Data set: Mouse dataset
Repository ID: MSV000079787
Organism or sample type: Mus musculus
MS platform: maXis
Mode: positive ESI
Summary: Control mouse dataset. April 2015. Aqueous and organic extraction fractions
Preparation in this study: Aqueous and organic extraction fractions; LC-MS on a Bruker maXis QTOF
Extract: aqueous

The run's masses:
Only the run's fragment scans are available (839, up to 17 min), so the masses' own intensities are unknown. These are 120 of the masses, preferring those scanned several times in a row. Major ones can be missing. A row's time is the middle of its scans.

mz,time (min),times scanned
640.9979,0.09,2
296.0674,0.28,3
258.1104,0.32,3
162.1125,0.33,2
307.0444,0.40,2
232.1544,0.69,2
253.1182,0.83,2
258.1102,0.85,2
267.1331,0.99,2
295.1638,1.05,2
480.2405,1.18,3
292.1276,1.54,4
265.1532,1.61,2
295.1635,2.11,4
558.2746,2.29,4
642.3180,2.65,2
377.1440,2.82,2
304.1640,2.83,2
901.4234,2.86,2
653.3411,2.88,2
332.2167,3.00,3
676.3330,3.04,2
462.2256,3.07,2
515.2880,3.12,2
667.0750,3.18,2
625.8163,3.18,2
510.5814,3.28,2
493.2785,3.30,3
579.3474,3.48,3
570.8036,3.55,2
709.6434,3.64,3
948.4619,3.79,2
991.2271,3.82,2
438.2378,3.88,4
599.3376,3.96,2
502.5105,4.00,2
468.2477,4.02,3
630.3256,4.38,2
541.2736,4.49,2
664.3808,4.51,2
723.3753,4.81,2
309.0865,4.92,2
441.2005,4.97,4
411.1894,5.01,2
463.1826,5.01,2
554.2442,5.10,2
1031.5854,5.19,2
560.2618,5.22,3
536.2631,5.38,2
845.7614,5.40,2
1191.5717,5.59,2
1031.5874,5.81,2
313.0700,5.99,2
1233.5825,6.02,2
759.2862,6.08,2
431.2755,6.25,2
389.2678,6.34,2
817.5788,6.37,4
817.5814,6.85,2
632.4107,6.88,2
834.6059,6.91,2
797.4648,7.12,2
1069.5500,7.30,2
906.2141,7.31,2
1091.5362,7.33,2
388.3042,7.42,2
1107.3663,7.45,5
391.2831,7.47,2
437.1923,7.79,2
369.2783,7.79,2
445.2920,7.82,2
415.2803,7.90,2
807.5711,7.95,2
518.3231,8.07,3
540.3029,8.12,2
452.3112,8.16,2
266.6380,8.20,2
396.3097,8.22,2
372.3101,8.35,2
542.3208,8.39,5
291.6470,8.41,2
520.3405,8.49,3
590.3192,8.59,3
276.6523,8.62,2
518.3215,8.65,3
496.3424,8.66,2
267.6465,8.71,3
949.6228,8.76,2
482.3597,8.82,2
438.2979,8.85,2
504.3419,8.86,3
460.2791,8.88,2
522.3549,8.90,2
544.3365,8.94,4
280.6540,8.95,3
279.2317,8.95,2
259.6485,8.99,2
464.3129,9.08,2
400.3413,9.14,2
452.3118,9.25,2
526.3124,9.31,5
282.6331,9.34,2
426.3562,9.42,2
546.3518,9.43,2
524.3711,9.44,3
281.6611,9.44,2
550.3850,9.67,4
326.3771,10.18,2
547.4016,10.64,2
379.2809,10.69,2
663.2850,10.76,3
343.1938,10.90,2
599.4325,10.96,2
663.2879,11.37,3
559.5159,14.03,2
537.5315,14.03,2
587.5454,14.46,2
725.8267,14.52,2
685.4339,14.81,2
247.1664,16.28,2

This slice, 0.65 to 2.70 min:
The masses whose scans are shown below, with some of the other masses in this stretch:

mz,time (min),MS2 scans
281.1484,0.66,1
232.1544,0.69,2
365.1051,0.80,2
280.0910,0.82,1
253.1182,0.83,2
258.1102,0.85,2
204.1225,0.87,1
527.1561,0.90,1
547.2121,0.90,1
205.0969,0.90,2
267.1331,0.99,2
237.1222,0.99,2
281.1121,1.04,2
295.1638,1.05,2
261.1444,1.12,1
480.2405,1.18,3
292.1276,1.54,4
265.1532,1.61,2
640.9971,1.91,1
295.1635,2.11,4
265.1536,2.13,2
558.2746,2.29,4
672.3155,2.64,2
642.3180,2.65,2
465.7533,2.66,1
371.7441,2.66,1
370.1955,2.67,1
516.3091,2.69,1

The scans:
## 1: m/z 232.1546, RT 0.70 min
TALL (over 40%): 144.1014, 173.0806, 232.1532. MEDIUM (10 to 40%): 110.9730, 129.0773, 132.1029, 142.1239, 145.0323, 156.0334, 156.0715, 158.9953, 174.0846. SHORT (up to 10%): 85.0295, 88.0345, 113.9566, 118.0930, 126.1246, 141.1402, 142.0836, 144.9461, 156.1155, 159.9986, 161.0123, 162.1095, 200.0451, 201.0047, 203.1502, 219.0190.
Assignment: Tentative composition C11H22NO4+. Confidence 0.84.
Annotated peaks:
  232.1532 C11H22NO4+ (precursor)
  173.0806 C8H13O4+ loss of C3H9N
  144.1014 C7H14NO2+ loss of C4H8O2

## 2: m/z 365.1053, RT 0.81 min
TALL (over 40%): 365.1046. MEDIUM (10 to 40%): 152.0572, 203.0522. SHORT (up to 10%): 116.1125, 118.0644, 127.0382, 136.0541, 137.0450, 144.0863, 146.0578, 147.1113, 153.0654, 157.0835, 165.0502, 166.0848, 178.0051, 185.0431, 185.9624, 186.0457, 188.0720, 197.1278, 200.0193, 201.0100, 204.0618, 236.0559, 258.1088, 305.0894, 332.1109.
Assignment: Tentative composition C12H22NaO11+. This scan alone may not settle the call.

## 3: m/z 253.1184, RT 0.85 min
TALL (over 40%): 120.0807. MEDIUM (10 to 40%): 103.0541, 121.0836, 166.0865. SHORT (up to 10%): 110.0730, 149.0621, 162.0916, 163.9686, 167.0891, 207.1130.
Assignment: Tentatively Ser-phe, NC(CO)C(=O)NC(Cc1ccccc1)C(=O)O or a related isomer (C12H16N2O4, [M+H]+). Confidence 0.65. Likely class: Carboxylic acids and derivatives.
Annotated peaks:
  120.0807 C8H10N+
  103.0541 C8H7+

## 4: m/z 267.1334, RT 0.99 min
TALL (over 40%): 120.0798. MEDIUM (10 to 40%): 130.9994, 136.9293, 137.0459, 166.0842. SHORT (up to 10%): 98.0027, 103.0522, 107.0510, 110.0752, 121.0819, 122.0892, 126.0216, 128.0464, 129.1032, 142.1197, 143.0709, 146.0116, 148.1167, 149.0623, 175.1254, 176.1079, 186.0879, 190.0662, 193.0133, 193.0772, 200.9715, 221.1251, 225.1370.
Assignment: Likely formula C13H18N2O4 ([M+H]+, ion C13H19N2O4+). Confidence 0.80. Likely class: Carboxylic acids and derivatives.
Annotated peaks:
  137.0459 C7H7NO2+•
  120.0798 C8H10N+

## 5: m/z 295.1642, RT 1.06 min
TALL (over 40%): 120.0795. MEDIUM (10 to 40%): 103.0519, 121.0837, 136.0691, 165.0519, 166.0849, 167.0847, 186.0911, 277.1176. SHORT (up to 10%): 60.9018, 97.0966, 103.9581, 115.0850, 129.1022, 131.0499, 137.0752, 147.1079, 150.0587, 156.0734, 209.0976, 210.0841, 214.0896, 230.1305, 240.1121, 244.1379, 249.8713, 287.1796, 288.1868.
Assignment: Likely formula C15H22N2O4 ([M+H]+, ion C15H23N2O4+). Confidence 0.80. Likely class: Carboxylic acids and derivatives.
Annotated peaks:
  186.0911 C12H12NO+
  167.0847 C13H11+
  166.0849 C9H12NO2+
  120.0795 C8H10N+
  115.0850 C5H11N2O+

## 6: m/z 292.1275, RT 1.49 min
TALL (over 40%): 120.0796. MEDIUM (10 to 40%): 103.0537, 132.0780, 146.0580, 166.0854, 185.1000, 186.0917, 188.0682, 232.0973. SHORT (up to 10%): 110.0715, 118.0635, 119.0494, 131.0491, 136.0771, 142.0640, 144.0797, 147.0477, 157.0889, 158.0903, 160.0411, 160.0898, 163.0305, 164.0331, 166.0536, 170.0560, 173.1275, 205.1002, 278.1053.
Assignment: Tentative composition C14H18N3O4+. This scan alone may not settle the call. Confidence 0.73.
Structure candidates, most likely first:
  NC(CO)C(=O)NC(Cc1c[nH]c2ccccc12)C(=O)O as [M+H]+ 15%
  2-(ethenoxycarbonylamino)-3-(1H-indol-3-yl)propanoic acid, C=COC(=O)NC(Cc1c[nH]c2ccccc12)C(=O)O as [M+NH4]+ 4%
  not listed 81%
Annotated peaks:
  170.0560 C6H8N3O3+
  166.0854 C9H12NO2+
  164.0331 C8H6NO3+
  144.0797 C10H10N+
  142.0640 C10H8N+
  131.0491 C9H7O+
  120.0796 C8H10N+
  119.0494 C8H7O+
  110.0715 C5H8N3+
  103.0537 C8H7+

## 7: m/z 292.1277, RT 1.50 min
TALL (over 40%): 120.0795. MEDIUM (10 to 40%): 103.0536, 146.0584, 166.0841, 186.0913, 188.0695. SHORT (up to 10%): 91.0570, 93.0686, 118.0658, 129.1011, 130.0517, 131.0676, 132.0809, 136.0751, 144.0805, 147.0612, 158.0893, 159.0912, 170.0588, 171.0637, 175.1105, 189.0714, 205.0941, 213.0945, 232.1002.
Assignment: Tentative composition C14H18N3O4+. This scan alone may not settle the call. Confidence 0.71.
Structure candidates, most likely first:
  NC(CO)C(=O)NC(Cc1c[nH]c2ccccc12)C(=O)O as [M+H]+ 15%
  2-(ethenoxycarbonylamino)-3-(1H-indol-3-yl)propanoic acid, C=COC(=O)NC(Cc1c[nH]c2ccccc12)C(=O)O as [M+NH4]+ 4%
  not listed 81%
Annotated peaks:
  188.0695 C11H10NO2+
  186.0913 C12H12NO+
  175.1105 C12H15O+
  171.0637 C8H11O4+
  170.0588 C11H8NO+
  159.0912 C10H11N2+
  146.0584 C9H8NO+
  144.0805 C10H10N+
  136.0751 C8H10NO+
  132.0809 C9H10N+
  120.0795 C8H10N+
  103.0536 C8H7+
  93.0686 C7H9+

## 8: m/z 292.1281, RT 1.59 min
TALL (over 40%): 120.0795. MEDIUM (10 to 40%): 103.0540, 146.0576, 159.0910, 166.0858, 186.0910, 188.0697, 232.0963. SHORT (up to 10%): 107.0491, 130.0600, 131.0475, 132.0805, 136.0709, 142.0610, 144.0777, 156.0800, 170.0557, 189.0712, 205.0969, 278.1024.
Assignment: Likely formula C14H17N3O4 ([M+H]+, ion C14H18N3O4+). This scan alone may not settle the call. Confidence 0.70.
Structure candidates, most likely first:
  NC(CO)C(=O)NC(Cc1c[nH]c2ccccc12)C(=O)O as [M+H]+ 15%
  2-(ethenoxycarbonylamino)-3-(1H-indol-3-yl)propanoic acid, C=COC(=O)NC(Cc1c[nH]c2ccccc12)C(=O)O as [M+NH4]+ 4%
  not listed 81%
Annotated peaks:
  232.0963 C13H14NO3+ loss of CH4N2O
  205.0969 C11H13N2O2+ loss of C3H5NO2
  188.0697 C11H10NO2+
  186.0910 C12H12NO+
  170.0557 C6H8N3O3+
  166.0858 C9H12NO2+
  159.0910 C10H11N2+
  156.0800 C11H10N+
  142.0610 C5H8N3O2+
  136.0709 C3H10N3O3+
  132.0805 C9H10N+
  130.0600 C4H8N3O2+
  120.0795 C8H10N+
  107.0491 C7H7O+
  103.0540 C8H7+

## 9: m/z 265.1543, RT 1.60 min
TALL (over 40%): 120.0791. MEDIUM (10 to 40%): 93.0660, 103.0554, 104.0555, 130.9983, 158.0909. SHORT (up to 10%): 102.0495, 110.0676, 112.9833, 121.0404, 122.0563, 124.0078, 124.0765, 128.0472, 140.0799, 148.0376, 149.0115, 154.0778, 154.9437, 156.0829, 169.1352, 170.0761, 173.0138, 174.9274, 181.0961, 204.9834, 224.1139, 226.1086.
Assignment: Tentative composition C14H21N2O3+.

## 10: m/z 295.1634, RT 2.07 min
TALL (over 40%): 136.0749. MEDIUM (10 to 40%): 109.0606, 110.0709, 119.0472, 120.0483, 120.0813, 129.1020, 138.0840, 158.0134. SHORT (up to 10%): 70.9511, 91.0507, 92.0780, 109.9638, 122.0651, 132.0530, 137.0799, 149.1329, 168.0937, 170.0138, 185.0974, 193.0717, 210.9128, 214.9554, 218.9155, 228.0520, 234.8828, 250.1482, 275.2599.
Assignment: Likely formula C15H22N2O4 ([M+H]+, ion C15H23N2O4+). Confidence 0.76. Likely class: Carboxylic acids and derivatives.
Annotated peaks:
  136.0749 C8H10NO+
  109.0606 C2H9N2O3+
  91.0507 C2H7N2O2+

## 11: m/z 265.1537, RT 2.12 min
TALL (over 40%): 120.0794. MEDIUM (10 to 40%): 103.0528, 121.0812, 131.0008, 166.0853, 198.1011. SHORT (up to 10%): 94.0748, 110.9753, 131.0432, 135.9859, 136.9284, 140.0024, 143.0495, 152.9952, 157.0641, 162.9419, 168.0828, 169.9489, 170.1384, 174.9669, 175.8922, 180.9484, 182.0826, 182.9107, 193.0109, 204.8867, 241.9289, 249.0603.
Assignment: Likely formula C14H20N2O3 ([M+H]+, ion C14H21N2O3+). Confidence 0.80. Likely class: Carboxylic acids and derivatives.
Structure candidates for C14H20N2O3 [M+H]+, most likely first:
  2-(butylcarbamoylamino)-3-phenylpropanoic acid, CCCCNC(=O)NC(Cc1ccccc1)C(=O)O 14%
  Phenamide, CC(C)(N)CC(=O)NC(Cc1ccccc1)C(=O)O 4%
  not listed 82%
Annotated peaks:
  166.0853 C9H12NO2+ loss of C5H9NO
  157.0641 C11H9O+
  120.0794 C8H10N+
  103.0528 C8H7+

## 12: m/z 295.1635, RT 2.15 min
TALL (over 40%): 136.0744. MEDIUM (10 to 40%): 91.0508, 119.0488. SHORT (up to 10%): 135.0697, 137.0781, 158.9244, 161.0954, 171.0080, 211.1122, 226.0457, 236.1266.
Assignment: Tentative composition C15H23N2O4+. Confidence 0.56. Likely class: Carboxylic acids and derivatives.
Annotated peaks:
  236.1266 C13H18NO3+ loss of C2H5NO
  161.0954 C11H13O+
  136.0744 C8H10NO+
  119.0488 C8H7O+

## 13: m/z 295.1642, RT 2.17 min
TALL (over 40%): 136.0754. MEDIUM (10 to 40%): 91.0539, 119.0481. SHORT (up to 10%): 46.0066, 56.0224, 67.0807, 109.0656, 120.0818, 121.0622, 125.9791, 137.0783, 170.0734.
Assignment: Likely formula C15H22N2O4 ([M+H]+, ion C15H23N2O4+). Confidence 0.88. Likely class: Carboxylic acids and derivatives. This scan alone may not settle the call.
Annotated peaks:
  136.0754 C8H10NO+
  119.0481 C8H7O+
  91.0539 C7H7+

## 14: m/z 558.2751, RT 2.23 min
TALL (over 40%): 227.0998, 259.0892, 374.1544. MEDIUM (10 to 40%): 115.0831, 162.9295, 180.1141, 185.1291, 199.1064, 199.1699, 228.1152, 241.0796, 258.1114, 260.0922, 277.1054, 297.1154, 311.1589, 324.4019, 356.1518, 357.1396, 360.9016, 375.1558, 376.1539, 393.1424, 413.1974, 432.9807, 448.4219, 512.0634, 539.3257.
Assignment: Tentative composition C24H40N5O10+. Confidence 0.52.
Annotated peaks:
  374.1544 C15H24N3O8+
  357.1396 C14H21N4O7+
  311.1589 C15H23N2O5+
  297.1154 C11H21O9+
  277.1054 C15H17O5+
  258.1114 C15H16NO3+
  199.1064 C9H15N2O3+
  180.1141 C11H16O2+•

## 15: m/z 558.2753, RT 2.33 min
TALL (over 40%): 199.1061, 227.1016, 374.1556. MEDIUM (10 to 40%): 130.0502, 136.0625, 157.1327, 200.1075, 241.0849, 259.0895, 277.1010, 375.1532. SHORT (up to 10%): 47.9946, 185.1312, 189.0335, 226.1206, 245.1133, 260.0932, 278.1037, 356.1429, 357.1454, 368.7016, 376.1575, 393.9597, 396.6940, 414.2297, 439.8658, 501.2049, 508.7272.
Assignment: Tentative composition C24H40N5O10+. Confidence 0.55.
Structure candidates for C24H39N5O10 [M+H]+, most likely first:
  CCC(C)C(NC(=O)C(C)N)C(=O)N1CCCC1C(=O)NC(CCC(=O)O)C(=O)NC(CCC(=O)O)C(=O)O (in silico) 12%
  not listed 88%
Annotated peaks:
  356.1429 C15H22N3O7+
  245.1133 C10H17N2O5+
  241.0849 C15H13O3+
  227.1016 C10H15N2O4+
  226.1206 C15H16NO+
  199.1061 C9H15N2O3+
  185.1312 C14H17+
  157.1327 C8H17N2O+
  136.0625 C7H8N2O+•
  130.0502 C5H8NO3+

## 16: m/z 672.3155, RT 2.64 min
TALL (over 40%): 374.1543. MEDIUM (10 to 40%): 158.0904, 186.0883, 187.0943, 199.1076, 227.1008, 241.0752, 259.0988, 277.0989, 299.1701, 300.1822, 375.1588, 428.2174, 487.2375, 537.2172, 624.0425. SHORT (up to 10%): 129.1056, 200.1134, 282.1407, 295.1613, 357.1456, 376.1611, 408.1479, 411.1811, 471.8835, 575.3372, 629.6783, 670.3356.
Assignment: Likely formula C28H45N7O12 ([M+H]+, ion C28H46N7O12+). Confidence 0.89. Likely class: Polypeptides. This scan alone may not settle the call.
Annotated peaks:
  537.2172 C24H33N4O10+
  487.2375 C21H35N4O9+
  411.1811 C13H27N6O9+
  300.1822 C18H24N2O2+•
  241.0752 C17H9N2+
  227.1008 C10H15N2O4+
  200.1134 C7H14N5O2+
  199.1076 C9H15N2O3+

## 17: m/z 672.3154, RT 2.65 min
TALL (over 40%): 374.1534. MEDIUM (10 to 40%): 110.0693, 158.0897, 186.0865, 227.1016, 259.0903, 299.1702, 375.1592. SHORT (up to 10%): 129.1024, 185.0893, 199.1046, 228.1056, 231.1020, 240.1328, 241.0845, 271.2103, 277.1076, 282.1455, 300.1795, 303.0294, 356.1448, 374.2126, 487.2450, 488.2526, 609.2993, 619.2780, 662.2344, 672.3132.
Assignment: Likely formula C28H45N7O12 ([M+H]+, ion C28H46N7O12+). Confidence 0.91. Likely class: Polypeptides.
Annotated peaks:
  672.3132 C28H46N7O12+ (precursor)
  488.2526 C17H38N5O11+
  487.2450 C19H39N2O12+
  282.1455 C14H16N7+
  259.0903 C10H15N2O6+
  241.0845 C15H13O3+
  240.1328 C11H18N3O3+
  186.0865 C7H12N3O3+

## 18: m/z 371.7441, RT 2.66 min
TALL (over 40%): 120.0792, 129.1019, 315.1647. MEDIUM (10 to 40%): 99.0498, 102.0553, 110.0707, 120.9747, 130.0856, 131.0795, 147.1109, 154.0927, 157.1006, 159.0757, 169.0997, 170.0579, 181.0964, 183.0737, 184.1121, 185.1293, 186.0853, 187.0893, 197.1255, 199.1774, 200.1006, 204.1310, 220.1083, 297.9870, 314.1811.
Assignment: Low-mass fragments fit 169.0997 C13H13+, 159.0757 C6H11N2O3+, 157.1006 C12H13+, 102.0553 C4H8NO2+.

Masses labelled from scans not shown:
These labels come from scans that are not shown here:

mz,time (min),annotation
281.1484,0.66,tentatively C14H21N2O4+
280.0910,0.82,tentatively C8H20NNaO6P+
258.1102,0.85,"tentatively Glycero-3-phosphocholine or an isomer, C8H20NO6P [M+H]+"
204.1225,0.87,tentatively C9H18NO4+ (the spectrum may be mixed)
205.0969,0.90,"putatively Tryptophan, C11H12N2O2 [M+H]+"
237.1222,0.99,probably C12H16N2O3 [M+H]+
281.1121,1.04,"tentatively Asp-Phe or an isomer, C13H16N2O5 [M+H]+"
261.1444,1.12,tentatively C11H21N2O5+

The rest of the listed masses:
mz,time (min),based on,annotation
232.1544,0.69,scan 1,tentatively C11H22NO4+
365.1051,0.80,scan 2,tentatively C12H22NaO11+
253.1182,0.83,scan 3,"tentatively Ser-phe or an isomer, C12H16N2O4 [M+H]+"
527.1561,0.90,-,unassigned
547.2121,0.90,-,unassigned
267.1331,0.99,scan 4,probably C13H18N2O4 [M+H]+
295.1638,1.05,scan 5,probably C15H22N2O4 [M+H]+
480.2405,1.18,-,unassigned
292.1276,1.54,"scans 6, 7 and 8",probably C14H17N3O4 [M+H]+
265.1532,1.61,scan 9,tentatively C14H21N2O3+
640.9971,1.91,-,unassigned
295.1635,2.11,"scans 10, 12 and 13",probably C15H22N2O4 [M+H]+
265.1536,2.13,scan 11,probably C14H20N2O3 [M+H]+
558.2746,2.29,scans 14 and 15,tentatively C24H40N5O10+
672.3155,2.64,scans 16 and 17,probably C28H45N7O12 [M+H]+
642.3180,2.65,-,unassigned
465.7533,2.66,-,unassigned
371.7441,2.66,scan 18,unassigned
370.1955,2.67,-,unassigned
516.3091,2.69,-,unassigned